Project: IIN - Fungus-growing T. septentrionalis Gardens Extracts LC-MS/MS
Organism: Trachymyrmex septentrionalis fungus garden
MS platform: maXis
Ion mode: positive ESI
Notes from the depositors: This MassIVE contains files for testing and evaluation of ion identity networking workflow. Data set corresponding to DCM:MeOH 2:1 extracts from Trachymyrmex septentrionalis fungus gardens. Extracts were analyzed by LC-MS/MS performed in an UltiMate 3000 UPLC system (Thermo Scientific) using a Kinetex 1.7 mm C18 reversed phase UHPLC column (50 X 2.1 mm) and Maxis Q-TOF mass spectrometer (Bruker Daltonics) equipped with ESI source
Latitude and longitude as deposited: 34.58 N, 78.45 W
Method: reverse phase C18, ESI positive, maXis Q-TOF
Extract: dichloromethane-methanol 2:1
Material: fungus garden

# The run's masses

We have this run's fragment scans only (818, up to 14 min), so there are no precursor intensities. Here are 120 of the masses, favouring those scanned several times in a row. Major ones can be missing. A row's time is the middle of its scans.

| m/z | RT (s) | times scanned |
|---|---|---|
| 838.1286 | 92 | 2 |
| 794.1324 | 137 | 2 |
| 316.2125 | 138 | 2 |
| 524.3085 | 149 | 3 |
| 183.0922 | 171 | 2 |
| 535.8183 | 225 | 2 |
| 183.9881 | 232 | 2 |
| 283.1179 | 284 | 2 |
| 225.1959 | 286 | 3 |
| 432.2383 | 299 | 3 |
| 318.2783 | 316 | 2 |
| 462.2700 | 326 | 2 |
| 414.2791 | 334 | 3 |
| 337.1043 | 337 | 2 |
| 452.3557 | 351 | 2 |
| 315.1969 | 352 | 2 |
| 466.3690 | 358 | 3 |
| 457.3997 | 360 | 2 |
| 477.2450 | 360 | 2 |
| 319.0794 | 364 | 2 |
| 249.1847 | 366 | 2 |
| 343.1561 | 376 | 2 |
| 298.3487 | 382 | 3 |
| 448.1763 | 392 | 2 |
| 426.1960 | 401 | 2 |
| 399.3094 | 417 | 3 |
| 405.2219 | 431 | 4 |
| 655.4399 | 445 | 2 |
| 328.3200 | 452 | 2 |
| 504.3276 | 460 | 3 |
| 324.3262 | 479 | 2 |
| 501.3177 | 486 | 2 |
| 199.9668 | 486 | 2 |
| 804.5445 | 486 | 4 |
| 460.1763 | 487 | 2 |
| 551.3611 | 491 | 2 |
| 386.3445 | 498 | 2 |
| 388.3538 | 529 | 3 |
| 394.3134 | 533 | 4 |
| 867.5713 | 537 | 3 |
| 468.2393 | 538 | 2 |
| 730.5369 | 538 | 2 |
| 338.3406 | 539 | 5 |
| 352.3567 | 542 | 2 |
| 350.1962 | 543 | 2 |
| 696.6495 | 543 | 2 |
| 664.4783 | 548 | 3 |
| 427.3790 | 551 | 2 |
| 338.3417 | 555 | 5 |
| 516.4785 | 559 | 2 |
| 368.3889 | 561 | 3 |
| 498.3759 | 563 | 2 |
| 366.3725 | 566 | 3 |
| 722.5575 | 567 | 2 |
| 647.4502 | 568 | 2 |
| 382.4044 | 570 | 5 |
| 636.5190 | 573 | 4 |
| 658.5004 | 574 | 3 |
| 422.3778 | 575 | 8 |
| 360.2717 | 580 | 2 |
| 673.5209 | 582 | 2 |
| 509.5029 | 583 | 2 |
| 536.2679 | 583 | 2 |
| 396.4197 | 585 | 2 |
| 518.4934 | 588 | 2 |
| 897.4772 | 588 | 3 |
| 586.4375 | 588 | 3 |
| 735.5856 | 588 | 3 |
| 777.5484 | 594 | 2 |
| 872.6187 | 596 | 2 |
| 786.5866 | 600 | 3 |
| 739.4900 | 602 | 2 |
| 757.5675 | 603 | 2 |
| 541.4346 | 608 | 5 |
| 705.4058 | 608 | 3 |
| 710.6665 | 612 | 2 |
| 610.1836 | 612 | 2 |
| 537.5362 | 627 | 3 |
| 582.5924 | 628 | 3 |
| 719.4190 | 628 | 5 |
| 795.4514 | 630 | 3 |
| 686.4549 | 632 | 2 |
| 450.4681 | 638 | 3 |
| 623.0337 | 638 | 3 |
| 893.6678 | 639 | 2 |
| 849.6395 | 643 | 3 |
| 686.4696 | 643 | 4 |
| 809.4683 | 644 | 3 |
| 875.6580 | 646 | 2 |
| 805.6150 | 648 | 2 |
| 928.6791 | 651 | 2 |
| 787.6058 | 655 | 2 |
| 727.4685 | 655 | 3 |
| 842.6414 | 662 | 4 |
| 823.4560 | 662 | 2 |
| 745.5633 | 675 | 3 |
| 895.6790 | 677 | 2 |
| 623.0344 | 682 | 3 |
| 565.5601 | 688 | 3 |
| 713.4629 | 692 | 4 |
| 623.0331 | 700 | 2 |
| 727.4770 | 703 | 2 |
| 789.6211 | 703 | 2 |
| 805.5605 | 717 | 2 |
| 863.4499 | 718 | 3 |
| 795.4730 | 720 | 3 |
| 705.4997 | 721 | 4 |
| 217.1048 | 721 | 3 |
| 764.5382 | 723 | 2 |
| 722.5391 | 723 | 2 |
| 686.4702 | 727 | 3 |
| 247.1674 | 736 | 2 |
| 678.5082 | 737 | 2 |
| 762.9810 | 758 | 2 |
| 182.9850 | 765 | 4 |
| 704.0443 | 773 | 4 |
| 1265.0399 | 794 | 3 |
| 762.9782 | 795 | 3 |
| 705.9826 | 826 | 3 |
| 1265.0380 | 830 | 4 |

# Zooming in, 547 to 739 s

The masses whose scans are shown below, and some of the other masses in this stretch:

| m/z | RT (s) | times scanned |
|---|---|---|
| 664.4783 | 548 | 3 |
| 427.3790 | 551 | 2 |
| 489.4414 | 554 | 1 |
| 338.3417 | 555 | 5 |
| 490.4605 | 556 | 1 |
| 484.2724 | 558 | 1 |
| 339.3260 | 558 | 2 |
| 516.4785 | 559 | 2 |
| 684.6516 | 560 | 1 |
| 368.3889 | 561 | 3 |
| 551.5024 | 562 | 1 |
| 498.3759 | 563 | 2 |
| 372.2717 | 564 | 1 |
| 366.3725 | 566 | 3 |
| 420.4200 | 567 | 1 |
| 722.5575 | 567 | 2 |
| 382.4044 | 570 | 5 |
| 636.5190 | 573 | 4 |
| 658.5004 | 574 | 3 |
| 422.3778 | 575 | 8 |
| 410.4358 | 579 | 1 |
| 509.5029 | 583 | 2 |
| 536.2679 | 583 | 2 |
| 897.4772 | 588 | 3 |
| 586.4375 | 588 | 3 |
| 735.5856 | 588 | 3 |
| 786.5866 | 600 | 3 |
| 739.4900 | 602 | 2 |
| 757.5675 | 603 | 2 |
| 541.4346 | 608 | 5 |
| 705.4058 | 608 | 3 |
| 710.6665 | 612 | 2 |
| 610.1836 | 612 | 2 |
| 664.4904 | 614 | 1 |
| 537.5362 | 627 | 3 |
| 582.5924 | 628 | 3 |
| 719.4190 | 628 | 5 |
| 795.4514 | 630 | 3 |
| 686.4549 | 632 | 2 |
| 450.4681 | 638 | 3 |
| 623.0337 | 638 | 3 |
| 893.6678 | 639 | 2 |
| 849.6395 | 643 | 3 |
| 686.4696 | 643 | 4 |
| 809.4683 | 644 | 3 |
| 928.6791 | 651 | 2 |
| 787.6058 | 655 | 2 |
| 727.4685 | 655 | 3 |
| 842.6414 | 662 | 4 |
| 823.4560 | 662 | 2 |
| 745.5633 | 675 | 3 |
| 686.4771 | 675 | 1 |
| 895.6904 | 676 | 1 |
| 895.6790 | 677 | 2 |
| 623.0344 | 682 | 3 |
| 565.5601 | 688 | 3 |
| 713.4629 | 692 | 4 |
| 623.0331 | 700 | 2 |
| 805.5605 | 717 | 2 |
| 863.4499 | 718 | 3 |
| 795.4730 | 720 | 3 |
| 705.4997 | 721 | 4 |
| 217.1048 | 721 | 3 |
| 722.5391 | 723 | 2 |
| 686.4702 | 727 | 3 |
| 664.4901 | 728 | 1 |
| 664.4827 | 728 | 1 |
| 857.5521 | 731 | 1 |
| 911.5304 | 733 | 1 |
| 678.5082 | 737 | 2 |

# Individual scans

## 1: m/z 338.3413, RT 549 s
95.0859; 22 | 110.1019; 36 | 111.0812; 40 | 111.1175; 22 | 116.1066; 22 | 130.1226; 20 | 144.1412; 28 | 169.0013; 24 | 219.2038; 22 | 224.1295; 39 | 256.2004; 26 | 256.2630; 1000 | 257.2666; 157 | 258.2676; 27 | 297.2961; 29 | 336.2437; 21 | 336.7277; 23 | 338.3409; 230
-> [M+H]+ of C22H43NO; a weak lead is N-cyclohexylhexadecanamide, CCCCCCCCCCCCCCCC(=O)NC1CCCCC1 or something close to it. This scan alone may not settle the call. Confidence 0.67.
Assigned peaks:
- 338.3409 C22H44NO+ (precursor)
- 256.2630 C16H34NO+ loss of C6H10

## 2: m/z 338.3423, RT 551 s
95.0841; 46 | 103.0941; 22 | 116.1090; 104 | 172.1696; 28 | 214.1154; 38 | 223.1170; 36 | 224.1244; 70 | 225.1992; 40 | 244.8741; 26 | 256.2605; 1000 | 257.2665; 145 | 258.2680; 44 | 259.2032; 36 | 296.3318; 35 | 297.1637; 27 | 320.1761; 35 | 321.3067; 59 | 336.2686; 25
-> Composition C22H44NO+; not identified further. This scan alone may not settle the call. Some main peaks are unassigned, so the spectrum may be mixed.

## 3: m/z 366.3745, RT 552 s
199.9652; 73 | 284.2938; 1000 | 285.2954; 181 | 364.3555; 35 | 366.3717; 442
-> [M+H]+ of C24H47NO; a weak lead is N-cyclohexyloctadecanamide, CCCCCCCCCCCCCCCCCC(=O)NC1CCCCC1 or something close to it. Confidence 0.64.
Assigned peaks:
- 366.3717 C24H48NO+ (precursor)
- 284.2938 C18H38NO+ loss of C6H10

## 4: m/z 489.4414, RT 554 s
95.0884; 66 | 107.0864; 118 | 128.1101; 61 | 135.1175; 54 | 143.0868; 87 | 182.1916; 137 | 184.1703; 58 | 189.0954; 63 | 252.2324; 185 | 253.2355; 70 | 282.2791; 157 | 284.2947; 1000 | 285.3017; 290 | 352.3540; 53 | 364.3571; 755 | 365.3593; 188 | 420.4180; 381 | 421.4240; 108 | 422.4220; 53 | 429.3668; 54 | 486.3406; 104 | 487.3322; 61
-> Ranked ion formulas (unconfirmed): C31H57N2O2+, score 0.66. Top candidate: [M+H]+ of C31H56N2O2. Assuming C31H57N2O2+: fragment formulas: 420.4180 C28H54NO+, 364.3571 C24H46NO+, 284.2947 C18H38NO+, 282.2791 C18H36NO+, 252.2324 C16H30NO+, 184.1703 C11H22NO+, 182.1916 C12H24N+, 143.0868 C11H11+, 135.1175 C10H15+, 107.0864 C8H11+. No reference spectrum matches.

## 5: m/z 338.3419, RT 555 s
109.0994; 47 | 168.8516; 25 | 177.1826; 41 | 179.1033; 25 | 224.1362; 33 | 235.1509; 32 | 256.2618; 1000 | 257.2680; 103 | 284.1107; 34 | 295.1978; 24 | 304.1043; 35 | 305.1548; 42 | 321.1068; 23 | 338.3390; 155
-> Ion formula probably C22H44NO+. Confidence 0.81.
Candidates for C22H43NO [M+H]+, with the chance of each:
- N-cyclohexylhexadecanamide, CCCCCCCCCCCCCCCC(=O)NC1CCCCC1, p=17%
- other, p=83%
Assigned peaks:
- 338.3390 C22H44NO+ (precursor)
- 256.2618 C16H34NO+ loss of C6H10

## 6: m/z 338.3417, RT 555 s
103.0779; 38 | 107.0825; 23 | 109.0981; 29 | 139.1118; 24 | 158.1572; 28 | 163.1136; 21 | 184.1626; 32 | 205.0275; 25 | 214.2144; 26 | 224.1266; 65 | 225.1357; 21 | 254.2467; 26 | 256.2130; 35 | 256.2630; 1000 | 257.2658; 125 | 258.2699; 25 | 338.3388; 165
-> Likely formula C22H43NO ([M+H]+, ion C22H44NO+). This scan alone may not settle the call. Confidence 0.75.
Candidates for C22H43NO [M+H]+, with the chance of each:
- N-cyclohexylhexadecanamide, CCCCCCCCCCCCCCCC(=O)NC1CCCCC1, p=27%
- other, p=73%
Assigned peaks:
- 338.3388 C22H44NO+ (precursor)
- 256.2630 C16H34NO+ loss of C6H10

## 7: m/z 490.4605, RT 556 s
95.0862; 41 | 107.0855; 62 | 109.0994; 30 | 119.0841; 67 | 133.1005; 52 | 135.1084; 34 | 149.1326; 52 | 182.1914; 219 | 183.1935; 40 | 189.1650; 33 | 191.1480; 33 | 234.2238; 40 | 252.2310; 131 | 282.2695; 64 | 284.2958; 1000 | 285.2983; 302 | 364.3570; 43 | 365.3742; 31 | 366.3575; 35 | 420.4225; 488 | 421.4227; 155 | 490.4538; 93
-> Ion formula probably C32H60NO2+. This scan alone may not settle the call. Confidence 0.84.
Assigned peaks:
- 420.4225 C28H54NO+ loss of C4H6O
- 364.3570 C24H46NO+
- 284.2958 C18H38NO+
- 252.2310 C16H30NO+
- 182.1914 C12H24N+
- 149.1326 C11H17+
- 133.1005 C10H13+
- 119.0841 C9H11+
- 107.0855 C8H11+
- 95.0862 C7H11+

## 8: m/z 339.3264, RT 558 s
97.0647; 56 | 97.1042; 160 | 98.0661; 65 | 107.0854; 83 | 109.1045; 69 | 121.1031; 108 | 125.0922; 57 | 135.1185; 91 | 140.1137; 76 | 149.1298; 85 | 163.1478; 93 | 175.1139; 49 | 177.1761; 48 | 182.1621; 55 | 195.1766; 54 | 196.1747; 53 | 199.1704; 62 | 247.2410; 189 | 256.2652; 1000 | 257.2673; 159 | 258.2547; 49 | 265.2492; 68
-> Ion formula probably C22H43O2+. This scan alone may not settle the call. Some main peaks are unassigned, so the spectrum may be mixed.

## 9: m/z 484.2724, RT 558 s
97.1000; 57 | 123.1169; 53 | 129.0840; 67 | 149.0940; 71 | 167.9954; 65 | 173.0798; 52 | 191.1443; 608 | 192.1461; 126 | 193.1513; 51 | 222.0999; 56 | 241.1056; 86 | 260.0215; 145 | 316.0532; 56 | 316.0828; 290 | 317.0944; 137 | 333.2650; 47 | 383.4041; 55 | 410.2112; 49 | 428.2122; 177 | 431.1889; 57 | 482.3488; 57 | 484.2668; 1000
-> Losses from the precursor: C4H8 to 428.2122. By mass alone: 123.1169 C9H15+, 97.1000 C7H13+. No confident formula. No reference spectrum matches.

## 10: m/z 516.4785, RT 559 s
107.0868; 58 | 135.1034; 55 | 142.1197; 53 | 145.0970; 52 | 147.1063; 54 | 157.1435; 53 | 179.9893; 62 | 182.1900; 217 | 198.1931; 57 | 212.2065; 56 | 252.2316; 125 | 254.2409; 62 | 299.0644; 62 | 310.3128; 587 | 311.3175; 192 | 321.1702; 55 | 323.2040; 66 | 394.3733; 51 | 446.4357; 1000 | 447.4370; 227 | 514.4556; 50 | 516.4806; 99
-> Ranked ion formulas (unconfirmed): C34H62NO2+, score 0.72. Top candidate: [M+H]+ of C34H61NO2. Assuming C34H62NO2+: assigned ions: 446.4357 C30H56NO+, 310.3128 C20H40NO+, 252.2316 C16H30NO+, 182.1900 C12H24N+, 107.0868 C8H11+. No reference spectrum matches.

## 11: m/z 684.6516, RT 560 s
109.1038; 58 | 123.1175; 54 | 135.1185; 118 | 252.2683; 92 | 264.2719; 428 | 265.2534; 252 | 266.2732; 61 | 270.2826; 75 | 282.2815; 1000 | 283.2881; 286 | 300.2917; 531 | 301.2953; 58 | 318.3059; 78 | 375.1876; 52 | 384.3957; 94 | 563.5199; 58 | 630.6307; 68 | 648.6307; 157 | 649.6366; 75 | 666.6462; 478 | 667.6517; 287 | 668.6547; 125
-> Composition C42H86NO5+; not identified further. This scan alone may not settle the call.

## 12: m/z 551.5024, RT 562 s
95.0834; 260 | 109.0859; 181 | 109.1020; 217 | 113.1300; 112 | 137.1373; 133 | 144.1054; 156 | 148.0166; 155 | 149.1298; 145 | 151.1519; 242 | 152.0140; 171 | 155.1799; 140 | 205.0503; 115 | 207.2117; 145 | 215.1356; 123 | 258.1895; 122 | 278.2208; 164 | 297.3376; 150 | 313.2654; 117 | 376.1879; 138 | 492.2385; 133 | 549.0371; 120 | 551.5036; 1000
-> Ion formula probably C35H67O4+. This scan alone may not settle the call. Some main peaks are unassigned, so the spectrum may be mixed.

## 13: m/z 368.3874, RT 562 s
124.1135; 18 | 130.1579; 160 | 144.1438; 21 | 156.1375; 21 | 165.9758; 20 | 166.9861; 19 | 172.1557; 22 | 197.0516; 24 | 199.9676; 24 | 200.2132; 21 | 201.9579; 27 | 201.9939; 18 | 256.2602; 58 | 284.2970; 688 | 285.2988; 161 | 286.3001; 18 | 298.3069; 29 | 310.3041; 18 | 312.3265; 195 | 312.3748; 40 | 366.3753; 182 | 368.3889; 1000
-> Likely formula C24H49NO ([M+H]+, ion C24H50NO+). This scan alone may not settle the call. Confidence 0.88.
Candidates for C24H49NO [M+H]+, with the chance of each:
- N-hexyloctadecanamide, CCCCCCCCCCCCCCCCCC(=O)NCCCCCC, p=36%
- N-dodecyldodecanamide, CCCCCCCCCCCCNC(=O)CCCCCCCCCCC, p=5%
- N-(3,3-dimethylbutyl)octadecanamide, CCCCCCCCCCCCCCCCCC(=O)NCCC(C)(C)C, p=3%
- other, p=56%
Assigned peaks:
- 368.3889 C24H50NO+ (precursor)
- 312.3265 C20H42NO+ loss of C4H8
- 284.2970 C18H38NO+ loss of C6H12
- 130.1579 C8H20N+

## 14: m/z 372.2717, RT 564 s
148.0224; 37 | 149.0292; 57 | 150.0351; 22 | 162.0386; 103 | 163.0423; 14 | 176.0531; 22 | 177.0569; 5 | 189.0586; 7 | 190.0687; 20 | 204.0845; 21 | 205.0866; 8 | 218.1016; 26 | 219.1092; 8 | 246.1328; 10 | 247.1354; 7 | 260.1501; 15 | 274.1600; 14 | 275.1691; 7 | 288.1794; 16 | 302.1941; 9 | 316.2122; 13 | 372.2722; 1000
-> Composition C24H38NS+; not identified further.

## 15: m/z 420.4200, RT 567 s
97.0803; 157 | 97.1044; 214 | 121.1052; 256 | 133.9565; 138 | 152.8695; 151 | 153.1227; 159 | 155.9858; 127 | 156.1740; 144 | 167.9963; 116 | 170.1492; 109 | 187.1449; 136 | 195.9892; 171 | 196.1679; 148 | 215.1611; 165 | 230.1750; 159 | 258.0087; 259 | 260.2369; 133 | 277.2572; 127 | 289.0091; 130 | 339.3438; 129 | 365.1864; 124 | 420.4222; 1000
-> By mass alone: 156.1740 C10H22N+. No confident formula. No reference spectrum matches.

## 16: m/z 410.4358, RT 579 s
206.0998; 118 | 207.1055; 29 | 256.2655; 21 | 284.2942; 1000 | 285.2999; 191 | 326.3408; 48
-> Likely formula C27H55NO ([M+H]+, ion C27H56NO+). Confidence 0.96. Likely class: Fatty Acyls.
Candidates for C27H55NO [M+H]+, with the chance of each:
- N-nonyloctadecanamide, CCCCCCCCCCCCCCCCCC(=O)NCCCCCCCCC, p=13%
- N-(7-methyloctyl)octadecanamide, CCCCCCCCCCCCCCCCCC(=O)NCCCCCCC(C)C, p=4%
- other, p=83%
Assigned peaks:
- 326.3408 C21H44NO+ loss of C6H12
- 284.2942 C18H38NO+

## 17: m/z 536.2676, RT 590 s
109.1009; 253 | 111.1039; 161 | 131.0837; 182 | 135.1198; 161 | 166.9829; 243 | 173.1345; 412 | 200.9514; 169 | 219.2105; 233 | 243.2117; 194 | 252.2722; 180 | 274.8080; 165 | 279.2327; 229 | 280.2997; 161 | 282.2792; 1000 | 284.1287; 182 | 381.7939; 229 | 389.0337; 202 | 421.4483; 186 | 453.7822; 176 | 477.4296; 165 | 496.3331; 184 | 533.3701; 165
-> By mass alone: 109.1009 C8H13+. No confident formula. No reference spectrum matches.

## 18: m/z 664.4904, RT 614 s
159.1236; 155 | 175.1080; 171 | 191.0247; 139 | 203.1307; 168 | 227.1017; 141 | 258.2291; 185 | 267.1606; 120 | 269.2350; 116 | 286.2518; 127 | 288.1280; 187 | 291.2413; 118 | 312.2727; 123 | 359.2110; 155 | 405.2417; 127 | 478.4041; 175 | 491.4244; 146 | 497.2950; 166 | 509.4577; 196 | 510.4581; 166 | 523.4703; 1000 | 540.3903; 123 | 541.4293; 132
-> PE 30:0, C35H70NO8P, [M+H]+; phosphatidylethanolamine by its class-specific fragments. Sum composition; the individual chains are not resolved.
Assigned peaks:
- 523.4703 C33H63O4+
- 509.4577 C32H61O4+
- 491.4244 C28H60O4P+
- 478.4041 C26H57NO4P+
- 405.2417 C20H38O6P+
- 286.2518 C20H32N+
- 267.1606 C15H23O4+

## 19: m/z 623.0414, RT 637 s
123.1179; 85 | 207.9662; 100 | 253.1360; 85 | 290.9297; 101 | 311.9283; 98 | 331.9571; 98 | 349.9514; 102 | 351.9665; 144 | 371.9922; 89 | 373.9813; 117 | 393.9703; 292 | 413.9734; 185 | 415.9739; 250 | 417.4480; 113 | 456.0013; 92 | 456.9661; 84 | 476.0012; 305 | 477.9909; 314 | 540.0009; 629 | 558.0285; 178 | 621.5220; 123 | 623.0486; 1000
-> By mass alone: 123.1179 C9H15+. No confident formula. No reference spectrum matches.

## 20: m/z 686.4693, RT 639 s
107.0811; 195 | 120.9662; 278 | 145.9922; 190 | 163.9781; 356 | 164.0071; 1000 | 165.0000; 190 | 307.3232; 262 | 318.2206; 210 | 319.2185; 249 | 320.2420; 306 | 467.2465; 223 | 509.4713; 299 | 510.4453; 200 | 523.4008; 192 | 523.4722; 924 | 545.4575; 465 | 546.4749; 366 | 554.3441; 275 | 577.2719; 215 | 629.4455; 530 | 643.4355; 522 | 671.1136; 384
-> A weak lead: PE 30:0, C35H70NO8P, [M+Na]+. This scan alone may not settle the call. Confidence 0.69.
Assigned peaks:
- 643.4355 C33H65NaO8P+ loss of C2H5N
- 320.2420 C16H34NO5+
- 164.0071 C2H8NNaO4P+

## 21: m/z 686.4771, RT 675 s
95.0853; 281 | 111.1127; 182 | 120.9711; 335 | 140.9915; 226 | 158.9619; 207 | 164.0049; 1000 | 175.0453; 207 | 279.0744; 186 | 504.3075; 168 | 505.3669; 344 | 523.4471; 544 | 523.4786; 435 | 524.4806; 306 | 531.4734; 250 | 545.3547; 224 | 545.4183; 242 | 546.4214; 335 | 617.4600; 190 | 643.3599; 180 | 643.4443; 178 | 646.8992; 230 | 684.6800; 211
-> By mass alone: 95.0853 C7H11+. No confident formula. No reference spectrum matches.

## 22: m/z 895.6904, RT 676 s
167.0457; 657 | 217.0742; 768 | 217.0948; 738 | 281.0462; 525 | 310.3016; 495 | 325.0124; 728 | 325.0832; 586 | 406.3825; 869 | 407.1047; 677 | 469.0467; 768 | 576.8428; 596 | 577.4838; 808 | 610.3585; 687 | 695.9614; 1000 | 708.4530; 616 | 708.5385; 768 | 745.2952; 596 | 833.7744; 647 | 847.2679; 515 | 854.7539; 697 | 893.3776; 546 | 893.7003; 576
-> Ion formula probably C51H96N2O8P+.

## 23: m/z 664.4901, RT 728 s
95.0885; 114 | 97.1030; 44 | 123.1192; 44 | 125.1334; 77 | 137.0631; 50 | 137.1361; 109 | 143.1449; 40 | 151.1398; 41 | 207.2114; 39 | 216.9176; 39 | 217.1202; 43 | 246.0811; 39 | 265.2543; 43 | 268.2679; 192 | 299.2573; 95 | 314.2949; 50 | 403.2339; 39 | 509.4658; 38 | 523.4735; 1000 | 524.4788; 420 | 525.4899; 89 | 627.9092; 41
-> Level 3: PE 30:0 | C35H70NO8P | [M+H]+.
Assigned peaks:
- 525.4899 C33H65O4+
- 523.4735 C33H63O4+
- 299.2573 C18H35O3+
- 265.2543 C18H33O+
- 125.1334 C9H17+

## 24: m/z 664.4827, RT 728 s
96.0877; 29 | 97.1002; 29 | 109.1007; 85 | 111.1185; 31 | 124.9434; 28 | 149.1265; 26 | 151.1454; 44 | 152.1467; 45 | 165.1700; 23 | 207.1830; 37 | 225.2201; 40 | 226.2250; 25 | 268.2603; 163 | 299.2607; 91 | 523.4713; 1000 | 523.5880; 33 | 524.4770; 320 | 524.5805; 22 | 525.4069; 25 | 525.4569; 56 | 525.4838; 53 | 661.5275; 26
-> Composition C35H71NO8P+; not identified further. Confidence 1.00. Likely class: Glycerophospholipids.
Assigned peaks:
- 525.4838 C33H65O4+
- 523.4713 C33H63O4+
- 109.1007 C8H13+

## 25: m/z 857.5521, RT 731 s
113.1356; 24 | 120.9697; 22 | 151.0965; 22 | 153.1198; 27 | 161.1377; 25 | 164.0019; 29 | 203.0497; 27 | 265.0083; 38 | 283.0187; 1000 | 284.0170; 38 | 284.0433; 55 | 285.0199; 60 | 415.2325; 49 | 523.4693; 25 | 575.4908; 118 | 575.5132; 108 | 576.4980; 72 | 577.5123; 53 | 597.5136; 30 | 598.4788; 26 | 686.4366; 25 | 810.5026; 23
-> A weak lead: PI O-35:2, C44H83O12P, [M+Na]+. Confidence 0.58.

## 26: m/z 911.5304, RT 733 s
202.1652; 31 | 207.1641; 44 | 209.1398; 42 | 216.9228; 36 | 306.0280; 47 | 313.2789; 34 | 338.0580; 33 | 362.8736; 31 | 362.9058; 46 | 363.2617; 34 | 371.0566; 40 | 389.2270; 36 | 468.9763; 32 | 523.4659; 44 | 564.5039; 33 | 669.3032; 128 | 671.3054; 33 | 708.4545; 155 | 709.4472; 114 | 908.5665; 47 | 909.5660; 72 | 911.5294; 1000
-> Losses from the precursor: C8H13NO5 to 708.4545. No confident formula. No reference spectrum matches.

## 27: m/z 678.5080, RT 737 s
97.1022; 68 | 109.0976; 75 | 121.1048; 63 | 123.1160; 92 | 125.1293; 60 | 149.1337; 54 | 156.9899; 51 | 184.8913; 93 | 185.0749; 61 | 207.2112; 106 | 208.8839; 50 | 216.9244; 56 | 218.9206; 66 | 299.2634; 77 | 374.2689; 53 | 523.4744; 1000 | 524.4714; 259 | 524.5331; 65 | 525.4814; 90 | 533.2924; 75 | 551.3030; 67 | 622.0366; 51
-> Composition C36H73NO8P+; not identified further. Confidence 0.97. Likely class: Glycerophospholipids.
Assigned peaks:
- 523.4744 C33H63O4+
- 207.2112 C15H27+
- 156.9899 C2H6O6P+
- 149.1337 C11H17+
- 123.1160 C9H15+
- 97.1022 C7H13+

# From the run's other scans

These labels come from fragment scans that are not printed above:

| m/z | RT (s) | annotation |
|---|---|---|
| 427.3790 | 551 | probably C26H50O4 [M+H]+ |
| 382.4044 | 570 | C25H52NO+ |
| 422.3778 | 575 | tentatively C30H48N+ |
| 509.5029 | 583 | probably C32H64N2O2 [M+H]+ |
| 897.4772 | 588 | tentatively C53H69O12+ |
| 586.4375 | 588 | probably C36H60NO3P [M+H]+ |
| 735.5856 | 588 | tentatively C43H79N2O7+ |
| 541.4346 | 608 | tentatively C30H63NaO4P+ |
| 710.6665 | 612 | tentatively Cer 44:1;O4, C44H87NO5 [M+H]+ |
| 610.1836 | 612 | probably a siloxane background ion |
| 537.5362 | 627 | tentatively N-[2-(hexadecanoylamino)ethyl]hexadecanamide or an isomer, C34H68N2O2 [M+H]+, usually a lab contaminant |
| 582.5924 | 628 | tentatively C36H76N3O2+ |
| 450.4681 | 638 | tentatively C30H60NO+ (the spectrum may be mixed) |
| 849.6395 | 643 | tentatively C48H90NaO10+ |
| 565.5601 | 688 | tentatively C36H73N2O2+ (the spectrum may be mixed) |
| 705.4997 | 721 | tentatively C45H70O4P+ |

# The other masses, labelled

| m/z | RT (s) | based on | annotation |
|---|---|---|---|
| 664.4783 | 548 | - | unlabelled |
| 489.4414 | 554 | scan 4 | unlabelled |
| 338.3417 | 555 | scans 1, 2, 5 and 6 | tentatively N-cyclohexylhexadecanamide or an isomer, C22H43NO [M+H]+, usually a lab contaminant |
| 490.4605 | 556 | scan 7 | tentatively C32H60NO2+ |
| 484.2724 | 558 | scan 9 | unlabelled |
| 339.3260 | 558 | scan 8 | tentatively C22H43O2+ (the spectrum may be mixed) |
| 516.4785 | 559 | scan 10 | unlabelled |
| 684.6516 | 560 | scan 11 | probably C42H86NO5+ |
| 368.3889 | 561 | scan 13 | probably C24H49NO [M+H]+ |
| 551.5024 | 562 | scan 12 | tentatively C35H67O4+ (the spectrum may be mixed) |
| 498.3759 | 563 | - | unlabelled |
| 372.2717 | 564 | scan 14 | probably C24H38NS+ |
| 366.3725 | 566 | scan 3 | tentatively N-cyclohexyloctadecanamide or an isomer, C24H47NO [M+H]+, usually a lab contaminant |
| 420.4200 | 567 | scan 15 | unlabelled |
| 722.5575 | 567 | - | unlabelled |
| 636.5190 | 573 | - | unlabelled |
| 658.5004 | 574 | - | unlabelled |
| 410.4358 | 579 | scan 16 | probably C27H55NO [M+H]+ |
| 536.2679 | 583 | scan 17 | unlabelled |
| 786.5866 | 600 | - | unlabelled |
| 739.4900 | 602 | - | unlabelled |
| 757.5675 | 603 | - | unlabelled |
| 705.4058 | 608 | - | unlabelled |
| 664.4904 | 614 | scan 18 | PE 30:0, C35H70NO8P [M+H]+ |
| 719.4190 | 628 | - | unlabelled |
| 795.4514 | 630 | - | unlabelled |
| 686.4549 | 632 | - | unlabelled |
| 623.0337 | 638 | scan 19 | unlabelled |
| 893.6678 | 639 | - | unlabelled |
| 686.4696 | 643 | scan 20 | tentatively PE 30:0, C35H70NO8P [M+Na]+ |
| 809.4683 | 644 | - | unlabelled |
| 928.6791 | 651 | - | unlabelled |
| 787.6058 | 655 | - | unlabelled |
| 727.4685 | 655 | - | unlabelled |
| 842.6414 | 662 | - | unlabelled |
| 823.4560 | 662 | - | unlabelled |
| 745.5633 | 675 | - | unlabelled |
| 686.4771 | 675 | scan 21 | unlabelled |
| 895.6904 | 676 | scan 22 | tentatively C51H96N2O8P+ |
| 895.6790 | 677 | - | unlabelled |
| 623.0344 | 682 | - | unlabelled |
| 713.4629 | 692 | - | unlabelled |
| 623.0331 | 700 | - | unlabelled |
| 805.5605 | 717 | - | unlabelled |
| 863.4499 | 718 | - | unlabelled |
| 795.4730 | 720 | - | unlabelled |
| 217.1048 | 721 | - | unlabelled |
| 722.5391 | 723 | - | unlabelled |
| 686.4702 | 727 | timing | probably [M+Na]+ of the molecule that gives 664.4901 (PE 30:0) |
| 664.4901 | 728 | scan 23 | PE 30:0, C35H70NO8P [M+H]+ |
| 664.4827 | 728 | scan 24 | C35H71NO8P+ |
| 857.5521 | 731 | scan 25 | tentatively PI O-35:2, C44H83O12P [M+Na]+ |
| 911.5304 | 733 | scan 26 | unlabelled |
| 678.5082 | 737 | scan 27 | C36H73NO8P+ |

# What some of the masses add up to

- At 728 s, 2 masses probably come from one molecule, PE 30:0 (C35H70NO8P): 664.4901 [M+H]+ and 686.4702 [M+Na]+.